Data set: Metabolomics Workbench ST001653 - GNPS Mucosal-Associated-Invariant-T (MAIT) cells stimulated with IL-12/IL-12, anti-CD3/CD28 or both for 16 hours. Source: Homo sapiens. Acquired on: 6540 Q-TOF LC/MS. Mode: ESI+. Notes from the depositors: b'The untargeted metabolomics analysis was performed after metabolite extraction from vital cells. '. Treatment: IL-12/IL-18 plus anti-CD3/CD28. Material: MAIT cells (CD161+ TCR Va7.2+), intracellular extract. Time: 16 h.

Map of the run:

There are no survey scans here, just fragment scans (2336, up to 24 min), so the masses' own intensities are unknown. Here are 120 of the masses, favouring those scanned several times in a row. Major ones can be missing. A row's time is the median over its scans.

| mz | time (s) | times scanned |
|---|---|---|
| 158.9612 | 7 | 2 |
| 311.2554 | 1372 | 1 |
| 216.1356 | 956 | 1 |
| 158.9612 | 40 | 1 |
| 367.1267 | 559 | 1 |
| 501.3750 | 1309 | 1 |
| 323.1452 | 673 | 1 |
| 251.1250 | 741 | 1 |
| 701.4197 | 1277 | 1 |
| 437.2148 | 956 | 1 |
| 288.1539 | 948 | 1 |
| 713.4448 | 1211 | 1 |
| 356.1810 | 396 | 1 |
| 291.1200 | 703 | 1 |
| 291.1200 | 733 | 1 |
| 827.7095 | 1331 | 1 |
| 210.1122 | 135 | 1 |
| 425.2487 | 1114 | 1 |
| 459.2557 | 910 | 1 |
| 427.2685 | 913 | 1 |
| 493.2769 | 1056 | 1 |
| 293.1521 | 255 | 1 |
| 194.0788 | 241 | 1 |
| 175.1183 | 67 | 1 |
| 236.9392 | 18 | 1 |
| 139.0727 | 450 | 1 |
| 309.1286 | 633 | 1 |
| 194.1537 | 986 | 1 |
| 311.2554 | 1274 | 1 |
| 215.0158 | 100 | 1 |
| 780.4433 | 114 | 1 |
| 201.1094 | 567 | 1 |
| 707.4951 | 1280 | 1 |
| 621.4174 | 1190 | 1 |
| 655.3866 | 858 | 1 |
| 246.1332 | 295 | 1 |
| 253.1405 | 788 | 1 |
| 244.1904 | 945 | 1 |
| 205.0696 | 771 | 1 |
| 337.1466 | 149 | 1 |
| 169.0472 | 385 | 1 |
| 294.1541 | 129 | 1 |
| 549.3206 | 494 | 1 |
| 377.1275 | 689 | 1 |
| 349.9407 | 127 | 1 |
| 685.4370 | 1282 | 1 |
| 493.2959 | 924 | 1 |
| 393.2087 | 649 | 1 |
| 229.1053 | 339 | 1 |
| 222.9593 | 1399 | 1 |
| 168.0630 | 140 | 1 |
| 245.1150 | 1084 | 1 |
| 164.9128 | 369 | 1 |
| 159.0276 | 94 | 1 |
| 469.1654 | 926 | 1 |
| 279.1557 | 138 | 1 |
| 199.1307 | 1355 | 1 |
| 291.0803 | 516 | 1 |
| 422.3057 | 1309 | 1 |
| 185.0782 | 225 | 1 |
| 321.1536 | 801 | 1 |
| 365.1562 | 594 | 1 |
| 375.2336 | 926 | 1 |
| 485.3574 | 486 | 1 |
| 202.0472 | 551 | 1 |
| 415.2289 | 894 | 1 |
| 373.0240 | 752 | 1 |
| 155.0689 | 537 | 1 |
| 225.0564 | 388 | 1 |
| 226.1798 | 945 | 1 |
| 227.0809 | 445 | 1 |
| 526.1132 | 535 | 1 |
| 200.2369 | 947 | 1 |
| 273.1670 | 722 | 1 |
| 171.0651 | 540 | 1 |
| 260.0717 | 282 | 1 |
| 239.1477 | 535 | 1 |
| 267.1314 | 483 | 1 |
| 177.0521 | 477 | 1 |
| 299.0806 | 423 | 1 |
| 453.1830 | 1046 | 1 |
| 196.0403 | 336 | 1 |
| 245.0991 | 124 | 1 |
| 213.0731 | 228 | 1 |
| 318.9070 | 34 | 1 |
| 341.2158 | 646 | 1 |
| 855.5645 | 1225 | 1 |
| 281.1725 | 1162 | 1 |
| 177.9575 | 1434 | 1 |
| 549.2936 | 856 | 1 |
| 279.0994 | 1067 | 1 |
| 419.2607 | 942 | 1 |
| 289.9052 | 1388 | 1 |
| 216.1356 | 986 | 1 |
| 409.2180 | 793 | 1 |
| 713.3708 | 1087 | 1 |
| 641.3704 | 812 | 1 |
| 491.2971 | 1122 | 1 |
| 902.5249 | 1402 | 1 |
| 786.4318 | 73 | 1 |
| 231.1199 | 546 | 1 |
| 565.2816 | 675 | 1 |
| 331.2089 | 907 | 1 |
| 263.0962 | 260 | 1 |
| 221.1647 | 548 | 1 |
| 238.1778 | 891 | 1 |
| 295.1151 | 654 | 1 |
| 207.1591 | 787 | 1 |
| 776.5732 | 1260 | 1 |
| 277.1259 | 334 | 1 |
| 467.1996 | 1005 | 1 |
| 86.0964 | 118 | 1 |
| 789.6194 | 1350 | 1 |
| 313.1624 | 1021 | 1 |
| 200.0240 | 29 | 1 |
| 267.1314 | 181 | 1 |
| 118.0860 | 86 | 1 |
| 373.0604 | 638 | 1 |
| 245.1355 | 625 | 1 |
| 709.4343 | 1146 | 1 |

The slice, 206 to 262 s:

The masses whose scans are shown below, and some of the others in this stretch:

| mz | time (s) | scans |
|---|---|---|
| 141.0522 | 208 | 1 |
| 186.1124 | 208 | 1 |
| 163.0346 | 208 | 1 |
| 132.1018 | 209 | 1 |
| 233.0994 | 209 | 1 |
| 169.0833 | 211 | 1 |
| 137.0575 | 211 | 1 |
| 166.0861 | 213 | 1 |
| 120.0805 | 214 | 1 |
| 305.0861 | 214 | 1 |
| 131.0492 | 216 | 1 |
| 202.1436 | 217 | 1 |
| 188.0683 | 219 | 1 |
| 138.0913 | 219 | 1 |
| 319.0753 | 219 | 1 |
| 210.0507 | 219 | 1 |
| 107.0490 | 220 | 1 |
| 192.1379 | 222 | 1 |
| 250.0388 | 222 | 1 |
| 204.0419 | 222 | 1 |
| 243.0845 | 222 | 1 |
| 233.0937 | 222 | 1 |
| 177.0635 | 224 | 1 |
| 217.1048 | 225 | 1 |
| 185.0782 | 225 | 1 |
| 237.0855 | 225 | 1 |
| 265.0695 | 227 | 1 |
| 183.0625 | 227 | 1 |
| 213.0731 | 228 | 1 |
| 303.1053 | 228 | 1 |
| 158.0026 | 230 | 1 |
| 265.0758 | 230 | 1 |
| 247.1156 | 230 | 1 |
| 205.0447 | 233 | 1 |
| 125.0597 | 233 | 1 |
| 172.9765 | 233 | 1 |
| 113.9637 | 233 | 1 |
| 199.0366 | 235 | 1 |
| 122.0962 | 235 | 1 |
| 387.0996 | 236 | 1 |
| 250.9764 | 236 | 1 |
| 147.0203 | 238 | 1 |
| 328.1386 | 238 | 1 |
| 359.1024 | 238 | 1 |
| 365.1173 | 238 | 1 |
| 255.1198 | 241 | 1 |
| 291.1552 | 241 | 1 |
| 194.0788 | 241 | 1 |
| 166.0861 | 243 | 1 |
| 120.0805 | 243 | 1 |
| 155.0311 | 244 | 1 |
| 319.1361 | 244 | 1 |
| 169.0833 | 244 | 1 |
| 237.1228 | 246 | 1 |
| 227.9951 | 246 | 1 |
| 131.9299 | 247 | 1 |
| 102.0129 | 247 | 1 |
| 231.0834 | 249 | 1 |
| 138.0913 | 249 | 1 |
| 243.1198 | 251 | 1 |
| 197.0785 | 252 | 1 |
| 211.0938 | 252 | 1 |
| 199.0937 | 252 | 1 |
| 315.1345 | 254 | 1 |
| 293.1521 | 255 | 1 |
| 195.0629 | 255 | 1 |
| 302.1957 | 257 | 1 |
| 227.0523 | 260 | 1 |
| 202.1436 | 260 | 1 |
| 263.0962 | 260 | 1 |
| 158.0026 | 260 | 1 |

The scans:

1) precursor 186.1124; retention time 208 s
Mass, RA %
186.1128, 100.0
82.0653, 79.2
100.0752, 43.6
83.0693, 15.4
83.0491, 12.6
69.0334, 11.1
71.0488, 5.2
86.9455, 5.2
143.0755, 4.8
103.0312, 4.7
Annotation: Likely formula C9H15NO3 ([M+H]+, ion C9H16NO3+). Confidence 0.90.
Annotated peaks: 69.0334 = C4H5O+; 71.0488 = C4H7O+; 82.0653 = C5H8N+; 83.0491 = C5H7O+; 100.0752 = C5H10NO+ (C4H6O2 lost); 186.1128 = precursor

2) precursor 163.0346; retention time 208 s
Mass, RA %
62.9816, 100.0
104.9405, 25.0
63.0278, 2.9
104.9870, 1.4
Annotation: Likely inorganic or metal-containing ion. Confidence 0.65.

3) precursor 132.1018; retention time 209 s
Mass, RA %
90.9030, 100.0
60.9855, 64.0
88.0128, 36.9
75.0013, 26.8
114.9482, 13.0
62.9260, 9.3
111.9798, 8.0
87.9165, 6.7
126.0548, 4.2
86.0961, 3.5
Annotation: The ion is C6H14NO2+. Some main peaks are unassigned, so the spectrum may be mixed.

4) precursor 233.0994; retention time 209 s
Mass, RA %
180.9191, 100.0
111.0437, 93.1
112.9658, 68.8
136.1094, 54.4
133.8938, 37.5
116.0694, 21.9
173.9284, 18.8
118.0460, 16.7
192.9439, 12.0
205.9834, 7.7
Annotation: Tentative composition C8H18NaO6+. Some main peaks are unassigned, so the spectrum may be mixed.

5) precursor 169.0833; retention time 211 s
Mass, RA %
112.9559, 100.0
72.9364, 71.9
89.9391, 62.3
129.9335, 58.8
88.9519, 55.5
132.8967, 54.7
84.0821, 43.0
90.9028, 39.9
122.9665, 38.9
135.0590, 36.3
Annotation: Unknown.

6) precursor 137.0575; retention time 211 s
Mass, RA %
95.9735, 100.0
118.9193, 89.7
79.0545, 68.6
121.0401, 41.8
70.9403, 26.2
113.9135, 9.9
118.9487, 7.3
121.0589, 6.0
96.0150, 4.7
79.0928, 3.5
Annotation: Tentative composition C6H10NaO2+. This ion alone may not settle the call. Some main peaks are unassigned, so the spectrum may be mixed.

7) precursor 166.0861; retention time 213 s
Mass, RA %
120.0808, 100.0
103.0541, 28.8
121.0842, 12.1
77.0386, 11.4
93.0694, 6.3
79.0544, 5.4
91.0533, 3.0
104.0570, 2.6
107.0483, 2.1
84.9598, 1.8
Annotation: Level 2: Phenylalanine | C9H11NO2 | [M+H]+ | NC(Cc1ccccc1)C(=O)O. (Organic acids and derivatives > Carboxylic acids and derivatives).
Annotated peaks: 77.0386 = C6H5+ phenyl; 79.0544 = C6H7+ (piece *c1ccccc1); 91.0533 = C7H7+ benzyl/tropylium; 93.0694 = C7H9+ (piece *Cc1ccccc1); 103.0541 = C8H7+ (CH5NO2 lost); 107.0483 = C7H7O+ (C2H5NO lost); 120.0808 = C8H10N+ phenylalanine immonium

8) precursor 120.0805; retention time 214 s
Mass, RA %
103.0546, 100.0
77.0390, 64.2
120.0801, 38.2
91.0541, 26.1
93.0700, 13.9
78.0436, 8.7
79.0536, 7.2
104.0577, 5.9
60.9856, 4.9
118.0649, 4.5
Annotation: The ion is C8H10N+. Possibly formed in the source. Confidence 1.00.
Annotated peaks: 77.0390 = C6H5+ (C2H5N lost); 79.0536 = C6H7+ (C2H3N lost); 91.0541 = C7H7+ (CH3N lost); 93.0700 = C7H9+ (HCN lost); 103.0546 = C8H7+ (NH3 lost); 120.0801 = precursor

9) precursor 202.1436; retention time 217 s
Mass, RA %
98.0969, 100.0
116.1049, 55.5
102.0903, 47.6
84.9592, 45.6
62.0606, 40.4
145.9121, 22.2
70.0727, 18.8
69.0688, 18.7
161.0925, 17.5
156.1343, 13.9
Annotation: Likely formula C10H19NO3 ([M+H]+, ion C10H20NO3+).

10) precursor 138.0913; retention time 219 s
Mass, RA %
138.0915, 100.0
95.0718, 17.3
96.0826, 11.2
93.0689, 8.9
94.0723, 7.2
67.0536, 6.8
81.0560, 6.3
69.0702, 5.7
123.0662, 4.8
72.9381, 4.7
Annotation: The ion is C8H12NO+.

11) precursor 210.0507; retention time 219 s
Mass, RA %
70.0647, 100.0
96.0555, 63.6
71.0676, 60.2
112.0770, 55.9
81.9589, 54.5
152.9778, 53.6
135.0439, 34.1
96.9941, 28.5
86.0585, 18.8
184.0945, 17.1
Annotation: Small ions: 96.0555 C4H6N3+, 70.0647 C4H8N+. Commonly read as 70.0647 (proline immonium), though other structures fit.

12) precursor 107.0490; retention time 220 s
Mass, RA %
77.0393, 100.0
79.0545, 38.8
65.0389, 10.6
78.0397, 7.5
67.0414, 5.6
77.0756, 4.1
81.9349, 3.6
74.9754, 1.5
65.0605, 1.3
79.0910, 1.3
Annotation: The ion is C7H7O+. Confidence 1.00.
Annotated peaks: 65.0389 = C5H5+ (C2H2O lost); 77.0393 = C6H5+ (CH2O lost); 79.0545 = C6H7+ (CO lost)

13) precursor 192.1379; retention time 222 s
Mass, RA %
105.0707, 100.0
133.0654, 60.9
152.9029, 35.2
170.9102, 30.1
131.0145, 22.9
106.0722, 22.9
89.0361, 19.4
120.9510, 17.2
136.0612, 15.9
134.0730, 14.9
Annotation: Tentative composition C12H18NO+.

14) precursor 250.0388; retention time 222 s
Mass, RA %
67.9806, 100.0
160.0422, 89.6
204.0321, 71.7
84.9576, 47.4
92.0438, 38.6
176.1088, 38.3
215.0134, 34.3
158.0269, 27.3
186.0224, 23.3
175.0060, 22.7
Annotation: Neutral losses: CH2O2 + H2O to 186.0224, C2H5NO2 to 175.0060.

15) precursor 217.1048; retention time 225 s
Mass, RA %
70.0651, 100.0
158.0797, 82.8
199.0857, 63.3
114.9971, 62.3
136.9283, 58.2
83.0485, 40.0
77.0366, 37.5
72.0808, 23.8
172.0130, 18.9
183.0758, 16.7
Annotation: Small ions: 72.0808 C4H10N+, 70.0651 C4H8N+. Commonly read as 70.0651 (proline immonium), though other structures fit.

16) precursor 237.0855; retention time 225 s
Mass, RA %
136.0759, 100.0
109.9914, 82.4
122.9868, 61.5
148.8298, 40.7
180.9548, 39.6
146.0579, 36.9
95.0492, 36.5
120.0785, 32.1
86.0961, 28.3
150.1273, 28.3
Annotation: Tentative composition C11H13N2O4+. This scan alone may not settle the call. Some main peaks are unassigned, so the spectrum may be mixed.

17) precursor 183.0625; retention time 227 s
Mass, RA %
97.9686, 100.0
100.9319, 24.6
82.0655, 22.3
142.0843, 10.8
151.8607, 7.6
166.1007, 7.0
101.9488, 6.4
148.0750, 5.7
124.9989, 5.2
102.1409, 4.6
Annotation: Likely inorganic or metal-containing ion. This scan alone may not settle the call. Confidence 0.78.

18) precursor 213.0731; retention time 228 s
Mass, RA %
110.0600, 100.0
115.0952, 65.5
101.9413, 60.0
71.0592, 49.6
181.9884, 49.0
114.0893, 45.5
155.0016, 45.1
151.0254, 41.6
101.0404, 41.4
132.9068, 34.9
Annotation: Neutral losses: H3PO4 to 115.0952.

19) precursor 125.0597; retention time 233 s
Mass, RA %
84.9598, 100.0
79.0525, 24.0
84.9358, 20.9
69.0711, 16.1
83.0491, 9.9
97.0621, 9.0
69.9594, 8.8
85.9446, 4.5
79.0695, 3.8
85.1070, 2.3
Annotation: Tentative composition C7H9O2+. This scan alone may not settle the call. Some main peaks are unassigned, so the spectrum may be mixed.

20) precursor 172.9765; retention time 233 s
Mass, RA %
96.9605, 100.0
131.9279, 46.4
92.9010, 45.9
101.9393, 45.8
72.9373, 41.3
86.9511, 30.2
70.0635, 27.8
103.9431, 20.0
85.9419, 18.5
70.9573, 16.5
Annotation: Likely inorganic or metal-containing ion. This scan alone may not settle the call. Confidence 0.78.

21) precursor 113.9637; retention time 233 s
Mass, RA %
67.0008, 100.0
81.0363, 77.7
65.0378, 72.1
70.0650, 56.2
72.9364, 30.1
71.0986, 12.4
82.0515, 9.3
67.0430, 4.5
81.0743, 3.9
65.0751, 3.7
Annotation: Likely inorganic or metal-containing ion. This scan alone may not settle the call. Confidence 0.70.

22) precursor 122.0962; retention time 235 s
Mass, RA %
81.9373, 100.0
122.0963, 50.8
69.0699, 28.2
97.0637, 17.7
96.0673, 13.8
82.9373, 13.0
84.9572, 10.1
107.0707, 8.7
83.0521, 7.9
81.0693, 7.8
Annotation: Tentative composition C8H12N+. Some main peaks are unassigned, so the spectrum may be mixed.

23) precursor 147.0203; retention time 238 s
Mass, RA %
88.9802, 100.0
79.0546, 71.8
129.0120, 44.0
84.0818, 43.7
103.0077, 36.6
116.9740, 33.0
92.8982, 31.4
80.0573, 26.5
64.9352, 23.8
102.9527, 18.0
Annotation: Small ions: 79.0546 C6H7+.

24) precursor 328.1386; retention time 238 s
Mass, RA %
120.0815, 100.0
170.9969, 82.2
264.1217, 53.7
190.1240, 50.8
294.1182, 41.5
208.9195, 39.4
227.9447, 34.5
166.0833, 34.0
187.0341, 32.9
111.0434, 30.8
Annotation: Tentative composition C15H22NO7+. Some main peaks are unassigned, so the spectrum may be mixed.

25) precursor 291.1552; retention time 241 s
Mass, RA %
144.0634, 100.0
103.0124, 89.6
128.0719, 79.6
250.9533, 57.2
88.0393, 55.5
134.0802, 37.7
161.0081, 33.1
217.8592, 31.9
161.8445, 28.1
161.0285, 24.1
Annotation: Small ions: 134.0802 C5H12NO3+, 88.0393 C3H6NO2+.

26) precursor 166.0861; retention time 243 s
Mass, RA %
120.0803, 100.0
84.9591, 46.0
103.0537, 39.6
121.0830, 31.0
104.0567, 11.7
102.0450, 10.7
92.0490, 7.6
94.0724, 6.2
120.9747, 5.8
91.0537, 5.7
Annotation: [M+H]+ of C9H11NO2; probably Phenylalanine, NC(Cc1ccccc1)C(=O)O or a near isomer. Confidence 0.72. Class: Carboxylic acids and derivatives.
Annotated peaks: 91.0537 = C7H7+ (C2H5NO2 lost); 92.0490 = C6H6N+ (C3H6O2 lost); 103.0537 = C8H7+ (CH5NO2 lost); 120.0803 = C8H10N+ (CH2O2 lost)
Chance of each structure for C9H11NO2 [M+H]+: 44% Phenylalanine, NC(Cc1ccccc1)C(=O)O; 56% not listed

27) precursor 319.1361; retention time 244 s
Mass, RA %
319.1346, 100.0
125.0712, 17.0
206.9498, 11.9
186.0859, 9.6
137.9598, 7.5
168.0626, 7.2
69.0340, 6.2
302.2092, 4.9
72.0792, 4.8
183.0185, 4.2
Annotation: Small ions: 125.0712 C6H9N2O+, 69.0340 C4H5O+.

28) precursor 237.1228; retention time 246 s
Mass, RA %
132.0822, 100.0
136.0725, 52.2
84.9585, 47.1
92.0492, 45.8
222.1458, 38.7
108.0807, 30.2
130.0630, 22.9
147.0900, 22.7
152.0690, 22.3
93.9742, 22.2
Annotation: Tentative composition C12H17N2O3+. Some main peaks are unassigned, so the spectrum may be mixed.

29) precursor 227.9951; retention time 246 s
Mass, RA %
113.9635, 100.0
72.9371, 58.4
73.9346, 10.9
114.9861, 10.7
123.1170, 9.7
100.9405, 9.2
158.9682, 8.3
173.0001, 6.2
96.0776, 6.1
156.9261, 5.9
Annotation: Likely inorganic or metal-containing ion. Confidence 0.65.

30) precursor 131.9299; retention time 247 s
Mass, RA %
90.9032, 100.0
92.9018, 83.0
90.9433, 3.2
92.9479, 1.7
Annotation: Likely inorganic or metal-containing ion. This scan alone may not settle the call. Confidence 0.78.

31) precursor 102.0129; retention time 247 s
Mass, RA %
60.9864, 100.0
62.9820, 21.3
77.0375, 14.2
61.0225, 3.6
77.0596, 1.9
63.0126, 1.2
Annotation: Likely inorganic or metal-containing ion. This scan alone may not settle the call. Confidence 0.76.

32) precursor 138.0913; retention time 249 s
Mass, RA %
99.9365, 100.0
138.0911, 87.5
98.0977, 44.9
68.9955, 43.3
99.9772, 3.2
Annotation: The ion is C8H12NO+. Some main peaks are unassigned, so the spectrum may be mixed.

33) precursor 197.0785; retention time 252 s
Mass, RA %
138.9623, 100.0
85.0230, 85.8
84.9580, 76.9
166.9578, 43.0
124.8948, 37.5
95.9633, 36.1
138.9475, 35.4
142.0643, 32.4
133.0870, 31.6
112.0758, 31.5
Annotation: No annotation.

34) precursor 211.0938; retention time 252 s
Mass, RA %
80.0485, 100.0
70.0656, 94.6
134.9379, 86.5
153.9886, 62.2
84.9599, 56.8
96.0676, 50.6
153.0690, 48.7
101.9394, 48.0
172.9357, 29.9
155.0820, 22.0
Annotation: Small ions: 80.0485 C5H6N+.

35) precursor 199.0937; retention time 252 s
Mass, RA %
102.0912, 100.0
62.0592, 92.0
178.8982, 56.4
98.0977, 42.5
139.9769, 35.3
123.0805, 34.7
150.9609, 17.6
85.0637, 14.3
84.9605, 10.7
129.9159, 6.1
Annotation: Small ions: 62.0592 C2H8NO+.

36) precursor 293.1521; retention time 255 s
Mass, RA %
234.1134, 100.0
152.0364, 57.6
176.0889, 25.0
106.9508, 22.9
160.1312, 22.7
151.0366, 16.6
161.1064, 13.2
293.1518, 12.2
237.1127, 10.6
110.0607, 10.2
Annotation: Small ions: 161.1064 C10H13N2+, 110.0607 C6H8NO+.

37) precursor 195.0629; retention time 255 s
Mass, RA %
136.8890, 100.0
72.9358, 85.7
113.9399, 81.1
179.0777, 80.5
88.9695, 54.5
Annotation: Tentative composition C8H12NaO4+. Some main peaks are unassigned, so the spectrum may be mixed.

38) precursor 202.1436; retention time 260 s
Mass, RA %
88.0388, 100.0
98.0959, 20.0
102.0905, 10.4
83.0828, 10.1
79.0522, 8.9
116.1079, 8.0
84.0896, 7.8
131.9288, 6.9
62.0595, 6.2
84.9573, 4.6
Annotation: Likely formula C10H19NO3 ([M+H]+, ion C10H20NO3+). Confidence 0.72.
Annotated peaks: 62.0595 = C2H8NO+; 88.0388 = C3H6NO2+; 98.0959 = C6H12N+; 102.0905 = C5H12NO+; 116.1079 = C6H14NO+ (C4H6O2 lost)

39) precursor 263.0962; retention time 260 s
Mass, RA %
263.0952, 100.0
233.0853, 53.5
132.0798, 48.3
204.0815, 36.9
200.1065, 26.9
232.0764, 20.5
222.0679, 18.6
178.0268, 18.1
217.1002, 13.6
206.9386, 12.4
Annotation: The ion is C12H15N4OS+. Confidence 0.93. Class: Diazines.
Annotated peaks: 132.0798 = C9H10N+; 200.1065 = C11H12N4+•; 232.0764 = C11H12N4S+•; 233.0853 = C11H13N4S+ (CH2O lost); 263.0952 = precursor

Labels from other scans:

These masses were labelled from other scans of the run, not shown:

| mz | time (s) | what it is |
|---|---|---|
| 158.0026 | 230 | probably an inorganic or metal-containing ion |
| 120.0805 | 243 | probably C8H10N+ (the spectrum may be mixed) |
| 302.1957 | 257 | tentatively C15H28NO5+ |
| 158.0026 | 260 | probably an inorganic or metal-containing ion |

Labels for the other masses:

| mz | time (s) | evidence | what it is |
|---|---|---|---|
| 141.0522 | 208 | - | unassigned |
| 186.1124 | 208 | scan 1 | probably C9H15NO3 [M+H]+ |
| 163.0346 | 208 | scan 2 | probably an inorganic or metal-containing ion |
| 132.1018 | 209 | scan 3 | probably C6H14NO2+ (the spectrum may be mixed) |
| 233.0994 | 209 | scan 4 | tentatively C8H18NaO6+ (the spectrum may be mixed) |
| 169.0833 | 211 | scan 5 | unassigned |
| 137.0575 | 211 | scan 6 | tentatively C6H10NaO2+ (the spectrum may be mixed) |
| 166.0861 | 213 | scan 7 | putatively Phenylalanine, C9H11NO2 [M+H]+ |
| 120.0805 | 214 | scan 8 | C8H10N+ |
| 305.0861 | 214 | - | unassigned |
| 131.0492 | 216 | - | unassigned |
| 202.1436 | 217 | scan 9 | probably C10H19NO3 [M+H]+ |
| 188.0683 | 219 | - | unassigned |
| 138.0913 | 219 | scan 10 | probably C8H12NO+ |
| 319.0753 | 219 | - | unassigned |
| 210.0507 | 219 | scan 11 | unassigned |
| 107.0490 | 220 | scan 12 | C7H7O+ |
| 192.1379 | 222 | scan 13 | tentatively C12H18NO+ |
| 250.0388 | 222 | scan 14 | unassigned |
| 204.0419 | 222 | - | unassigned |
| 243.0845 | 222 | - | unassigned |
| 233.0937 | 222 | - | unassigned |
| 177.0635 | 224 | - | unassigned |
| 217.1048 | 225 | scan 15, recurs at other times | unassigned (perhaps background, or a peak's tail) |
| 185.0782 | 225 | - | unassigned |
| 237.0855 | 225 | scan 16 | tentatively C11H13N2O4+ (the spectrum may be mixed) |
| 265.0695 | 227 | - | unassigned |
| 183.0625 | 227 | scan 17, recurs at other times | probably an inorganic or metal-containing ion (perhaps background, or a peak's tail) |
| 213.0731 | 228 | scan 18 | unassigned |
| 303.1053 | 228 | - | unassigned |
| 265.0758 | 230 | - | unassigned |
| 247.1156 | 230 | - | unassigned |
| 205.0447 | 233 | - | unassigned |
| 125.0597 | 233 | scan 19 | tentatively C7H9O2+ (the spectrum may be mixed) |
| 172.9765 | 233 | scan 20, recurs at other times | probably an inorganic or metal-containing ion (perhaps background, or a peak's tail) |
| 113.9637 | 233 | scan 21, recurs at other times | probably an inorganic or metal-containing ion (perhaps background, or a peak's tail) |
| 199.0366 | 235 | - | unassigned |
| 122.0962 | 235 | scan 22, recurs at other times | tentatively C8H12N+ (the spectrum may be mixed) (perhaps background, or a peak's tail) |
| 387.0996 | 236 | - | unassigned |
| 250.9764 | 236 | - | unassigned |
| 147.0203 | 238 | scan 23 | unassigned |
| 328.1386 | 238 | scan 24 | tentatively C15H22NO7+ (the spectrum may be mixed) |
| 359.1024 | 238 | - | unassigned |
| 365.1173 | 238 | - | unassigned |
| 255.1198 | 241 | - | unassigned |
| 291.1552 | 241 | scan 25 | unassigned |
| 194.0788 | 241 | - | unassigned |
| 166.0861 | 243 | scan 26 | likely Phenylalanine or an isomer, C9H11NO2 [M+H]+ |
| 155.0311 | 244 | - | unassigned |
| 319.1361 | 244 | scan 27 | unassigned |
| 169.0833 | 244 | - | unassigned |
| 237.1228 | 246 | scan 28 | tentatively C12H17N2O3+ (the spectrum may be mixed) |
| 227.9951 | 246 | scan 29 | probably an inorganic or metal-containing ion |
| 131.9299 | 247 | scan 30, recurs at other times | probably an inorganic or metal-containing ion (perhaps background, or a peak's tail) |
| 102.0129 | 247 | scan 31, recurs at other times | probably an inorganic or metal-containing ion (perhaps background, or a peak's tail) |
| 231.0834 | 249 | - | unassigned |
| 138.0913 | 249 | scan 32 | probably C8H12NO+ (the spectrum may be mixed) |
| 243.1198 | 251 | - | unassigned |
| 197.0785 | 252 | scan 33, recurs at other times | unassigned (perhaps background, or a peak's tail) |
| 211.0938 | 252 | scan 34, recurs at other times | unassigned (perhaps background, or a peak's tail) |
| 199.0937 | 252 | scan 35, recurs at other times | unassigned (perhaps background, or a peak's tail) |
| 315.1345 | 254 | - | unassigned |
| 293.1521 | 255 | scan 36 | unassigned |
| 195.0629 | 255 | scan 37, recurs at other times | tentatively C8H12NaO4+ (the spectrum may be mixed) (perhaps background, or a peak's tail) |
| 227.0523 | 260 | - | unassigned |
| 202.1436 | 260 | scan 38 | probably C10H19NO3 [M+H]+ |
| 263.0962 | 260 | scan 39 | C12H15N4OS+ |